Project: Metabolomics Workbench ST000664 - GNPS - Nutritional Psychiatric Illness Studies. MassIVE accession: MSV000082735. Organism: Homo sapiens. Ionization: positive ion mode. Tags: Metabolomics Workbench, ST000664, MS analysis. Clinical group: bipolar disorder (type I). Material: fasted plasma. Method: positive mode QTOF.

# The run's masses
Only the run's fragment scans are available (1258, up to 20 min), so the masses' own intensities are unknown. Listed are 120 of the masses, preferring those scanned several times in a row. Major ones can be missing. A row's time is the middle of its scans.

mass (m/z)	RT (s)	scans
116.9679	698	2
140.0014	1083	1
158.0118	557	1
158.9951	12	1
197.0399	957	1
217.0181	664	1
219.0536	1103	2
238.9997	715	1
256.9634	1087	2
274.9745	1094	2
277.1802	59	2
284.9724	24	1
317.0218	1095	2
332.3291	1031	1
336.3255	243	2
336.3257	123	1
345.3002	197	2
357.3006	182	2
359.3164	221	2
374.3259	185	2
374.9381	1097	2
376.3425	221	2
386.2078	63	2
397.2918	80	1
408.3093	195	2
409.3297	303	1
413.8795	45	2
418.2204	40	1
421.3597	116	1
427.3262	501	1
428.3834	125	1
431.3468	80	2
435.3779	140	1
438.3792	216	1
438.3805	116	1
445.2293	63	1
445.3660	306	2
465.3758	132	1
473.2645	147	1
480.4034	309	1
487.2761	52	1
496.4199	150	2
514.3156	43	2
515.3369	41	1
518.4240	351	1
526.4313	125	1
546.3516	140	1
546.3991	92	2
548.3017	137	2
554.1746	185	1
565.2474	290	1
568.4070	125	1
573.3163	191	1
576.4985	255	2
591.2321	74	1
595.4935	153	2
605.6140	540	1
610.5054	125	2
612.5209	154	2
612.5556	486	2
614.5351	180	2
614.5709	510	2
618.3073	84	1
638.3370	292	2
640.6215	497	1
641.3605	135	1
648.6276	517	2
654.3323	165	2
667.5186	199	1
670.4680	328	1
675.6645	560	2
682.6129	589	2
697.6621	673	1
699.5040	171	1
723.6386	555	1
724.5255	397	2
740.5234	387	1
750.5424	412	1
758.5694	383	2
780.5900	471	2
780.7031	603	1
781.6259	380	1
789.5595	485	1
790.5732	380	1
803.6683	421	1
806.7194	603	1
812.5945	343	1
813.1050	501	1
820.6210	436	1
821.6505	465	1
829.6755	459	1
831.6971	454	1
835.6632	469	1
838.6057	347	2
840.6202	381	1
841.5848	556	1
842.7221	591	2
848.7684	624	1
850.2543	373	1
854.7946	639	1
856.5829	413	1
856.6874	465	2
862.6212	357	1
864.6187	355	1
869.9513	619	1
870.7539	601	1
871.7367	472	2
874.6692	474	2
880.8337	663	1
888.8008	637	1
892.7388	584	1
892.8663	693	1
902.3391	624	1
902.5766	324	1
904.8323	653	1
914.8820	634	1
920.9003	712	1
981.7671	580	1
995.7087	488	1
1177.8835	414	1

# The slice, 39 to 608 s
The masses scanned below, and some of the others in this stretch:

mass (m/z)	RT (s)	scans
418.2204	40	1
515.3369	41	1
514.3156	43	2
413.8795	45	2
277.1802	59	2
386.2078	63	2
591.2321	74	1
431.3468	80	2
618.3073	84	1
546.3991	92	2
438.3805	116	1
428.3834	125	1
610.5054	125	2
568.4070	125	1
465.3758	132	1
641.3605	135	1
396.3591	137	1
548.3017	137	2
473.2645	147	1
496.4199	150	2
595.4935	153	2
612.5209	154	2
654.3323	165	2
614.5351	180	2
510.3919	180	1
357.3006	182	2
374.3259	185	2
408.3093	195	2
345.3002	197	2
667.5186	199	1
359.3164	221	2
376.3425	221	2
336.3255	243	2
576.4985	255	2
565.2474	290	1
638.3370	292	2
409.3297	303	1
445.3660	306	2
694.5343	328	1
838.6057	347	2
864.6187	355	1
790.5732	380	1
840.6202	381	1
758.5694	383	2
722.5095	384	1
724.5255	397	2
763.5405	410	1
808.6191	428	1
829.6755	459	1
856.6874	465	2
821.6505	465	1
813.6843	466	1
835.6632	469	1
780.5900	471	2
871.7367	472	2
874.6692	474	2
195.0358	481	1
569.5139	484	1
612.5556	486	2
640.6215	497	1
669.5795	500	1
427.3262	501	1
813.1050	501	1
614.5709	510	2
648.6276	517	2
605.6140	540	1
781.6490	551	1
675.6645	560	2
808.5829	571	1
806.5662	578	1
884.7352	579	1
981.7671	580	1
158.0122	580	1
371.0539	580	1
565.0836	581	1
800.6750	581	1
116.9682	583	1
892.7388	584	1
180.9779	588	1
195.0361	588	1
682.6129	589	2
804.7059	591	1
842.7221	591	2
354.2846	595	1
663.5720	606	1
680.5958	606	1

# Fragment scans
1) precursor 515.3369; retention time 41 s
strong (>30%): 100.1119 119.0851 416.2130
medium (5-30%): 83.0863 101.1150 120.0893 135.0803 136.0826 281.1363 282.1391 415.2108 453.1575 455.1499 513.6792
Small ions: 119.0851 C9H11+, 100.1119 C6H14N+, 83.0863 C6H11+.

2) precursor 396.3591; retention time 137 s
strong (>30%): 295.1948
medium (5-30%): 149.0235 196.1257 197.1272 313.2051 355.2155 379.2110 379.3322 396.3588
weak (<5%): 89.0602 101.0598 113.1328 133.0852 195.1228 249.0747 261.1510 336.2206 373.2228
Tentative composition C21H48NO5+. What was isolated is the M+2 isotope of that ion.

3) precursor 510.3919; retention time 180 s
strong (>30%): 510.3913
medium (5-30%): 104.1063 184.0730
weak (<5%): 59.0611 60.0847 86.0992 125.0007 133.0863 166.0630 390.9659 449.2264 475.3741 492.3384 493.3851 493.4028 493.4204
Tentative composition C26H57NO6P+. This ion alone may not settle the call. Estimated probability 0.68.
Peaks:
104.1063 C5H14NO+
125.0007 C2H6O4P+
166.0630 C5H13NO3P+
184.0730 C5H15NO4P+
510.3913 C26H57NO6P+ (precursor)

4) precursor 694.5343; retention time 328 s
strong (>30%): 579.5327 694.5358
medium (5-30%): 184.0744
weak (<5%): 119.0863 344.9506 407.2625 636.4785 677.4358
Tentative composition C37H77NO8P+.

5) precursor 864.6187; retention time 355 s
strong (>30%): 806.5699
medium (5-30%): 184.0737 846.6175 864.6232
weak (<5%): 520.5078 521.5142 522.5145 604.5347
Tentative composition C46H88NO13+. What was isolated is the M+2 isotope of that ion.

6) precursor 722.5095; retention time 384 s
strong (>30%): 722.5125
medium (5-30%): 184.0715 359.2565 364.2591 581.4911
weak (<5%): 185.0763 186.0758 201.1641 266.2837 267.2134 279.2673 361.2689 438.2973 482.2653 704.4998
Composition C41H73NO7P+; not identified further.

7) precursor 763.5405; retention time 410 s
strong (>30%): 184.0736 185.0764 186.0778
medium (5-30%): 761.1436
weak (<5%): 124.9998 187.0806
Tentative composition C44H77NO7P+. What was isolated is the M+1 isotope of that ion. Estimated probability 0.54.

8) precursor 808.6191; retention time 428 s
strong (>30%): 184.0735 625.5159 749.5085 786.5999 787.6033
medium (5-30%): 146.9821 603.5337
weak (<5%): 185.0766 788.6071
Tentative composition C45H88NNaO7P+. This ion alone may not settle the call.

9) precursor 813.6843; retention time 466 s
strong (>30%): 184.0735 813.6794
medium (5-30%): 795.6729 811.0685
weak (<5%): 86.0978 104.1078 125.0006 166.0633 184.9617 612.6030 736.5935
Fragments are those of a sphingomyelin. Mass fits SM 42:2;O2, C47H93N2O6P, as [M+H]+.
Peaks:
125.0006 C2H6O4P+
184.0735 C5H15NO4P+
795.6729 C47H92N2O5P+ (H2O lost)
813.6794 C47H94N2O6P+ (precursor)

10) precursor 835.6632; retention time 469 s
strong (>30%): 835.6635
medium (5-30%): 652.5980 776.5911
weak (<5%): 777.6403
Elutes with scan 9, and together they fit one molecule, C47H93N2O6P, as [M+H]+ there and [M+Na]+ here. Probably SM 42:2;O2, C47H93N2O6P, as [M+Na]+. Estimated probability 0.82.
Peaks:
776.5911 C44H84NNaO6P+ (C3H9N lost)
835.6635 C47H93N2NaO6P+ (precursor)

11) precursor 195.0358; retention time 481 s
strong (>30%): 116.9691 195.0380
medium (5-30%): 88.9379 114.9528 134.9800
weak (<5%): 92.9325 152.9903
Likely inorganic or metal-containing ion. Estimated probability 0.80.

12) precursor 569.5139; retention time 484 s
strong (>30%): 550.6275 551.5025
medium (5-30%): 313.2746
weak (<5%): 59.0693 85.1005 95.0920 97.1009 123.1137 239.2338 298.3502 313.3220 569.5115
Likely formula C35H68O5 ([M+H]+, ion C35H69O5+). Estimated probability 0.98. Class: Glycerolipids.
Peaks:
313.2746 C19H37O3+
551.5025 C35H67O4+ (H2O lost)
569.5115 C35H69O5+ (precursor)

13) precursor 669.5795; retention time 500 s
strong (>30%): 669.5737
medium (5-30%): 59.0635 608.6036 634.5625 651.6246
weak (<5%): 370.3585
Likely inorganic or metal-containing ion. Estimated probability 0.65.

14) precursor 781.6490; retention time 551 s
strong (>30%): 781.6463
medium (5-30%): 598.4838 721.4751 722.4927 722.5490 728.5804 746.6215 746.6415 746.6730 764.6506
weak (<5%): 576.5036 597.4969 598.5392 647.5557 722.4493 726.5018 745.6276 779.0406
Precursor loses 2 H2O to 745.6276.

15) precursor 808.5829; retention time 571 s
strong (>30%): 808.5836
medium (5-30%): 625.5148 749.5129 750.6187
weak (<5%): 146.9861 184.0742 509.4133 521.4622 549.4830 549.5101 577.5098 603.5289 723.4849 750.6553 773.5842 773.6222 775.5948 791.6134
Probably PC 38:5, C46H82NO8P, as [M+H]+. Estimated probability 0.73.
Peaks:
184.0742 C5H15NO4P+
509.4133 C31H58O3P+
521.4622 C36H59NO+•
749.5129 C43H74O8P+ (C3H9N lost)
808.5836 C46H83NO8P+ (precursor)

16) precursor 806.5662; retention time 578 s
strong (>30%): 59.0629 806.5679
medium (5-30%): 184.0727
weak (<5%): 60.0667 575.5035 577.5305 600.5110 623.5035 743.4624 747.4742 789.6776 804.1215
Tentative composition C46H81NO8P+.

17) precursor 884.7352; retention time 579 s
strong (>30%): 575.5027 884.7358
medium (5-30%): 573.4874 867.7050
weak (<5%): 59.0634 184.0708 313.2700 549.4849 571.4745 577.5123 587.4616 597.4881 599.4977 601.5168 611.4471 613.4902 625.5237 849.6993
Tentative composition C55H98NO7+.
Peaks:
573.4874 C37H65O4+
575.5027 C37H67O4+
601.5168 C39H69O4+
625.5237 C41H69O4+
849.6993 C55H93O6+ (H2O + NH3 lost)
867.7050 C55H95O7+ (NH3 lost)
884.7358 C55H98NO7+ (precursor)

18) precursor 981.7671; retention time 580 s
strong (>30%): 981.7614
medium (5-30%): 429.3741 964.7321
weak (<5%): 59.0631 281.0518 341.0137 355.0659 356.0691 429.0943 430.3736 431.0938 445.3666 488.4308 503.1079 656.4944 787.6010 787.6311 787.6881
Tentative composition C63H101N2O6+. This ion alone may not settle the call.

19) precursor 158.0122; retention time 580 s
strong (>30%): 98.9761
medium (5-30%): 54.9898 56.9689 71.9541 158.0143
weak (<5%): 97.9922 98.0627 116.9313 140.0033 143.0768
Likely inorganic or metal-containing ion. Estimated probability 0.80.

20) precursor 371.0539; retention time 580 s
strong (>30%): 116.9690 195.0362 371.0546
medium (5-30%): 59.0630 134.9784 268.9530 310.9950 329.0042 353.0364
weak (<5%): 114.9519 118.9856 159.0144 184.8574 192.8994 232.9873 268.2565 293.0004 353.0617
Likely metal adduct ion. Estimated probability 0.78.

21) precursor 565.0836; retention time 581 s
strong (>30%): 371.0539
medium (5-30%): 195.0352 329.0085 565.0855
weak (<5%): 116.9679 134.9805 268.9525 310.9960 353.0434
Ranked ion formulas (unconfirmed): C27H22N2O8PS+ 0.09.

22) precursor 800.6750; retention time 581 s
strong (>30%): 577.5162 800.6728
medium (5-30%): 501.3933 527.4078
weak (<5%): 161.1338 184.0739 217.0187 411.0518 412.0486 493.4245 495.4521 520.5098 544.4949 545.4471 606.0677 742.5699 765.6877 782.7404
Tentative composition C48H91NNaO6+. This ion alone may not settle the call. Estimated probability 0.74.
Peaks:
501.3933 C30H54NaO4+
527.4078 C32H56NaO4+
577.5162 C35H70NaO4+
800.6728 C48H91NNaO6+ (precursor)

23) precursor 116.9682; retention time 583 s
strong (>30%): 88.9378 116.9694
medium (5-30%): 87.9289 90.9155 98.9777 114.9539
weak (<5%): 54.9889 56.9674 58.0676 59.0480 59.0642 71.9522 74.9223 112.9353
Likely inorganic or metal-containing ion. Estimated probability 0.80.

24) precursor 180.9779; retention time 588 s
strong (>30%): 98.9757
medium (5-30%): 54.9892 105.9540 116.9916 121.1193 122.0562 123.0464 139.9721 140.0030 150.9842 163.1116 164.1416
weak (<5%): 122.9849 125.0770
Likely inorganic or metal-containing ion. Estimated probability 0.80.

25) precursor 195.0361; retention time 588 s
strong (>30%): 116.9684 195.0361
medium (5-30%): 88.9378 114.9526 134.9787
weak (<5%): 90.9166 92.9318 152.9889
Likely inorganic or metal-containing ion. Estimated probability 0.80.

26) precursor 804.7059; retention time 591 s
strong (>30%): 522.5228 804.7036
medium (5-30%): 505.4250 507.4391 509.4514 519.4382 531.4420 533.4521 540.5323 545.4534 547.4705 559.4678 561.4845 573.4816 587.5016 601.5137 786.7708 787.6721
Composition C50H94NO6+; not identified further. A better scan would help confirm this.

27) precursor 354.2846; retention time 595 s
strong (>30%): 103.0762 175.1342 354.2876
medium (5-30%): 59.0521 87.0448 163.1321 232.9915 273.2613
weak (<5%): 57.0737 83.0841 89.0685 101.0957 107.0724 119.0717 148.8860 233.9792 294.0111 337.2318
Likely formula C17H36O6 ([M+NH4]+, ion C17H40NO6+). Estimated probability 0.83. Class: Organooxygen compounds.
Peaks:
87.0448 C4H7O2+
101.0957 C6H13O+
103.0762 C5H11O2+
163.1321 C8H19O3+
175.1342 C9H19O3+
354.2876 C17H40NO6+ (precursor)
Ranked candidates for C17H36O6 [M+NH4]+:
CCCCOCCOCCOCOCCOCCOCCCC (0.36)
none of these (0.64)

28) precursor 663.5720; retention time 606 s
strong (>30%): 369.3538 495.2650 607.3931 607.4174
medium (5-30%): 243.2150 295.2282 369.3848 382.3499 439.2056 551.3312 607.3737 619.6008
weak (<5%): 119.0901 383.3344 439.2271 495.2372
Tentative composition C45H75O3+. This ion alone may not settle the call.

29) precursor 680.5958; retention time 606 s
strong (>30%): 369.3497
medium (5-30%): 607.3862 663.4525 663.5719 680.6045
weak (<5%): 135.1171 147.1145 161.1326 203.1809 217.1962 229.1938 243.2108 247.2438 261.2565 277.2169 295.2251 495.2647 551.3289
Composition C45H78NO3+; not identified further. A better scan would help confirm this.

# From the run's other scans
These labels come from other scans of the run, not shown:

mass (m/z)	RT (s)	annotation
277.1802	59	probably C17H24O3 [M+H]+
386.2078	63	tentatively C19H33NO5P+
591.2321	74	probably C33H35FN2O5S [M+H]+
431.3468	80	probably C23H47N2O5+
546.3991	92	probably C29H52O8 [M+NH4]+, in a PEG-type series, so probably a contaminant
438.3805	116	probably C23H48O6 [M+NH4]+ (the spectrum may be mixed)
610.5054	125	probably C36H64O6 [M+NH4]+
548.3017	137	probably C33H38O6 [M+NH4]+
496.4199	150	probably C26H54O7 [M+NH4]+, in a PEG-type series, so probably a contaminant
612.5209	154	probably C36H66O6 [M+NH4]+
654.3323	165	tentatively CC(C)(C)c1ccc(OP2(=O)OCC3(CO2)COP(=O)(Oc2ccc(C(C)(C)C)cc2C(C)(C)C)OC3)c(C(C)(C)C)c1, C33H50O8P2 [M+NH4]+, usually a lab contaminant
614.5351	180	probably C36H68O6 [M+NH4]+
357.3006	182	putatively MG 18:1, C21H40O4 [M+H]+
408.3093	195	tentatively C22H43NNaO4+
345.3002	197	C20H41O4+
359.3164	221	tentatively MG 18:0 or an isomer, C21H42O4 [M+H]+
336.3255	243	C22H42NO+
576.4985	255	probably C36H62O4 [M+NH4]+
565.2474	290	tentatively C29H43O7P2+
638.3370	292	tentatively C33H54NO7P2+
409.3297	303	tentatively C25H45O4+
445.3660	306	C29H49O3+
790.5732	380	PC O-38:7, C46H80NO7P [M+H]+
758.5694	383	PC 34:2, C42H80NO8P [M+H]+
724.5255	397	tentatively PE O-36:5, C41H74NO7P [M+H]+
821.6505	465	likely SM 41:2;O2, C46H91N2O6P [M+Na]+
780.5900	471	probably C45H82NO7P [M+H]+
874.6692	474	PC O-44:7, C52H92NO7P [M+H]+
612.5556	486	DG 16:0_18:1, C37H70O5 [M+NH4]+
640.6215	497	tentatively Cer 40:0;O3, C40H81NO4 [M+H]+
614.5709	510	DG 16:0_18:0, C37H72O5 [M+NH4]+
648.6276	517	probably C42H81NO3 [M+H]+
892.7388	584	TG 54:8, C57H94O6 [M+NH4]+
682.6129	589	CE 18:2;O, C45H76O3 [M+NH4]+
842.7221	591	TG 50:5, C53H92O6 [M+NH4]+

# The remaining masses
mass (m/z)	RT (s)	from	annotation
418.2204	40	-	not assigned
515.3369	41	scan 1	not assigned
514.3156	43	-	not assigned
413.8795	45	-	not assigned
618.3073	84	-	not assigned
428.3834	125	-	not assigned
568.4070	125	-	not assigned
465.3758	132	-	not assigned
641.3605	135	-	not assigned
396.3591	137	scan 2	perhaps an isotope peak of C21H48NO5+
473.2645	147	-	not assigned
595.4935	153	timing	probably [M+H]+ of the molecule that gives 612.5209 (C36H66O6)
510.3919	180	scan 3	tentatively C26H57NO6P+
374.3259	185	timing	probably [M+NH4]+ of the molecule that gives 357.3006 (putatively MG 18:1)
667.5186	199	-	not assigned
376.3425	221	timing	probably [M+NH4]+ of the molecule that gives 359.3164 (tentatively MG 18:0 or an isomer)
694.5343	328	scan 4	tentatively C37H77NO8P+
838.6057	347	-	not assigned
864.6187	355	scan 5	perhaps an isotope peak of C46H88NO13+
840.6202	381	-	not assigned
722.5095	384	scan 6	probably C41H73NO7P+
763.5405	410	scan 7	perhaps an isotope peak of C44H77NO7P+
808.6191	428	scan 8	tentatively C45H88NNaO7P+
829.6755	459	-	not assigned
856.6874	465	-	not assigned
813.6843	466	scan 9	SM 42:2;O2, C47H93N2O6P [M+H]+
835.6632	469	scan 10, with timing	probably [M+Na]+ of the molecule that gives 813.6843 (SM 42:2;O2)
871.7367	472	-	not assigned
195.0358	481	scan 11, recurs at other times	probably an inorganic or metal-containing ion (perhaps background, or a peak's tail)
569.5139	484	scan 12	probably C35H68O5 [M+H]+
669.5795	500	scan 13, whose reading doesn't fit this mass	not assigned
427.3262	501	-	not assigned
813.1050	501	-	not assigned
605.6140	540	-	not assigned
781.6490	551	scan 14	not assigned
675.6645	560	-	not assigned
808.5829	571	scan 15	likely PC 38:5, C46H82NO8P [M+H]+
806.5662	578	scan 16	tentatively C46H81NO8P+
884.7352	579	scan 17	tentatively C55H98NO7+
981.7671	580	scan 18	tentatively C63H101N2O6+
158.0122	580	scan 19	probably an inorganic or metal-containing ion
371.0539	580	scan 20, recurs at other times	probably a metal adduct ion (perhaps background, or a peak's tail)
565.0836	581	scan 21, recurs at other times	not assigned (perhaps background, or a peak's tail)
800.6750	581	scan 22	tentatively C48H91NNaO6+
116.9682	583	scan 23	probably an inorganic or metal-containing ion
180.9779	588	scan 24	probably an inorganic or metal-containing ion
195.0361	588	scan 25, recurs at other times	probably an inorganic or metal-containing ion (perhaps background, or a peak's tail)
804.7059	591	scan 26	probably C50H94NO6+
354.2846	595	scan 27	probably C17H36O6 [M+NH4]+
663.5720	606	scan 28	tentatively C45H75O3+
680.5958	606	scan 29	probably C45H78NO3+

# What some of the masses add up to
- At 154 s, 2 masses probably come from one molecule, C36H66O6: 612.5209 [M+NH4]+ and 595.4935 [M+H]+.
- At 182 s, 2 masses probably come from one molecule, putatively MG 18:1 (C21H40O4): 357.3006 [M+H]+ and 374.3259 [M+NH4]+.
- At 221 s, 2 masses probably come from one molecule, tentatively MG 18:0 or an isomer (C21H42O4): 359.3164 [M+H]+ and 376.3425 [M+NH4]+.
- At 466 s, 2 masses probably come from one molecule, SM 42:2;O2 (C47H93N2O6P): 813.6843 [M+H]+ and 835.6632 [M+Na]+.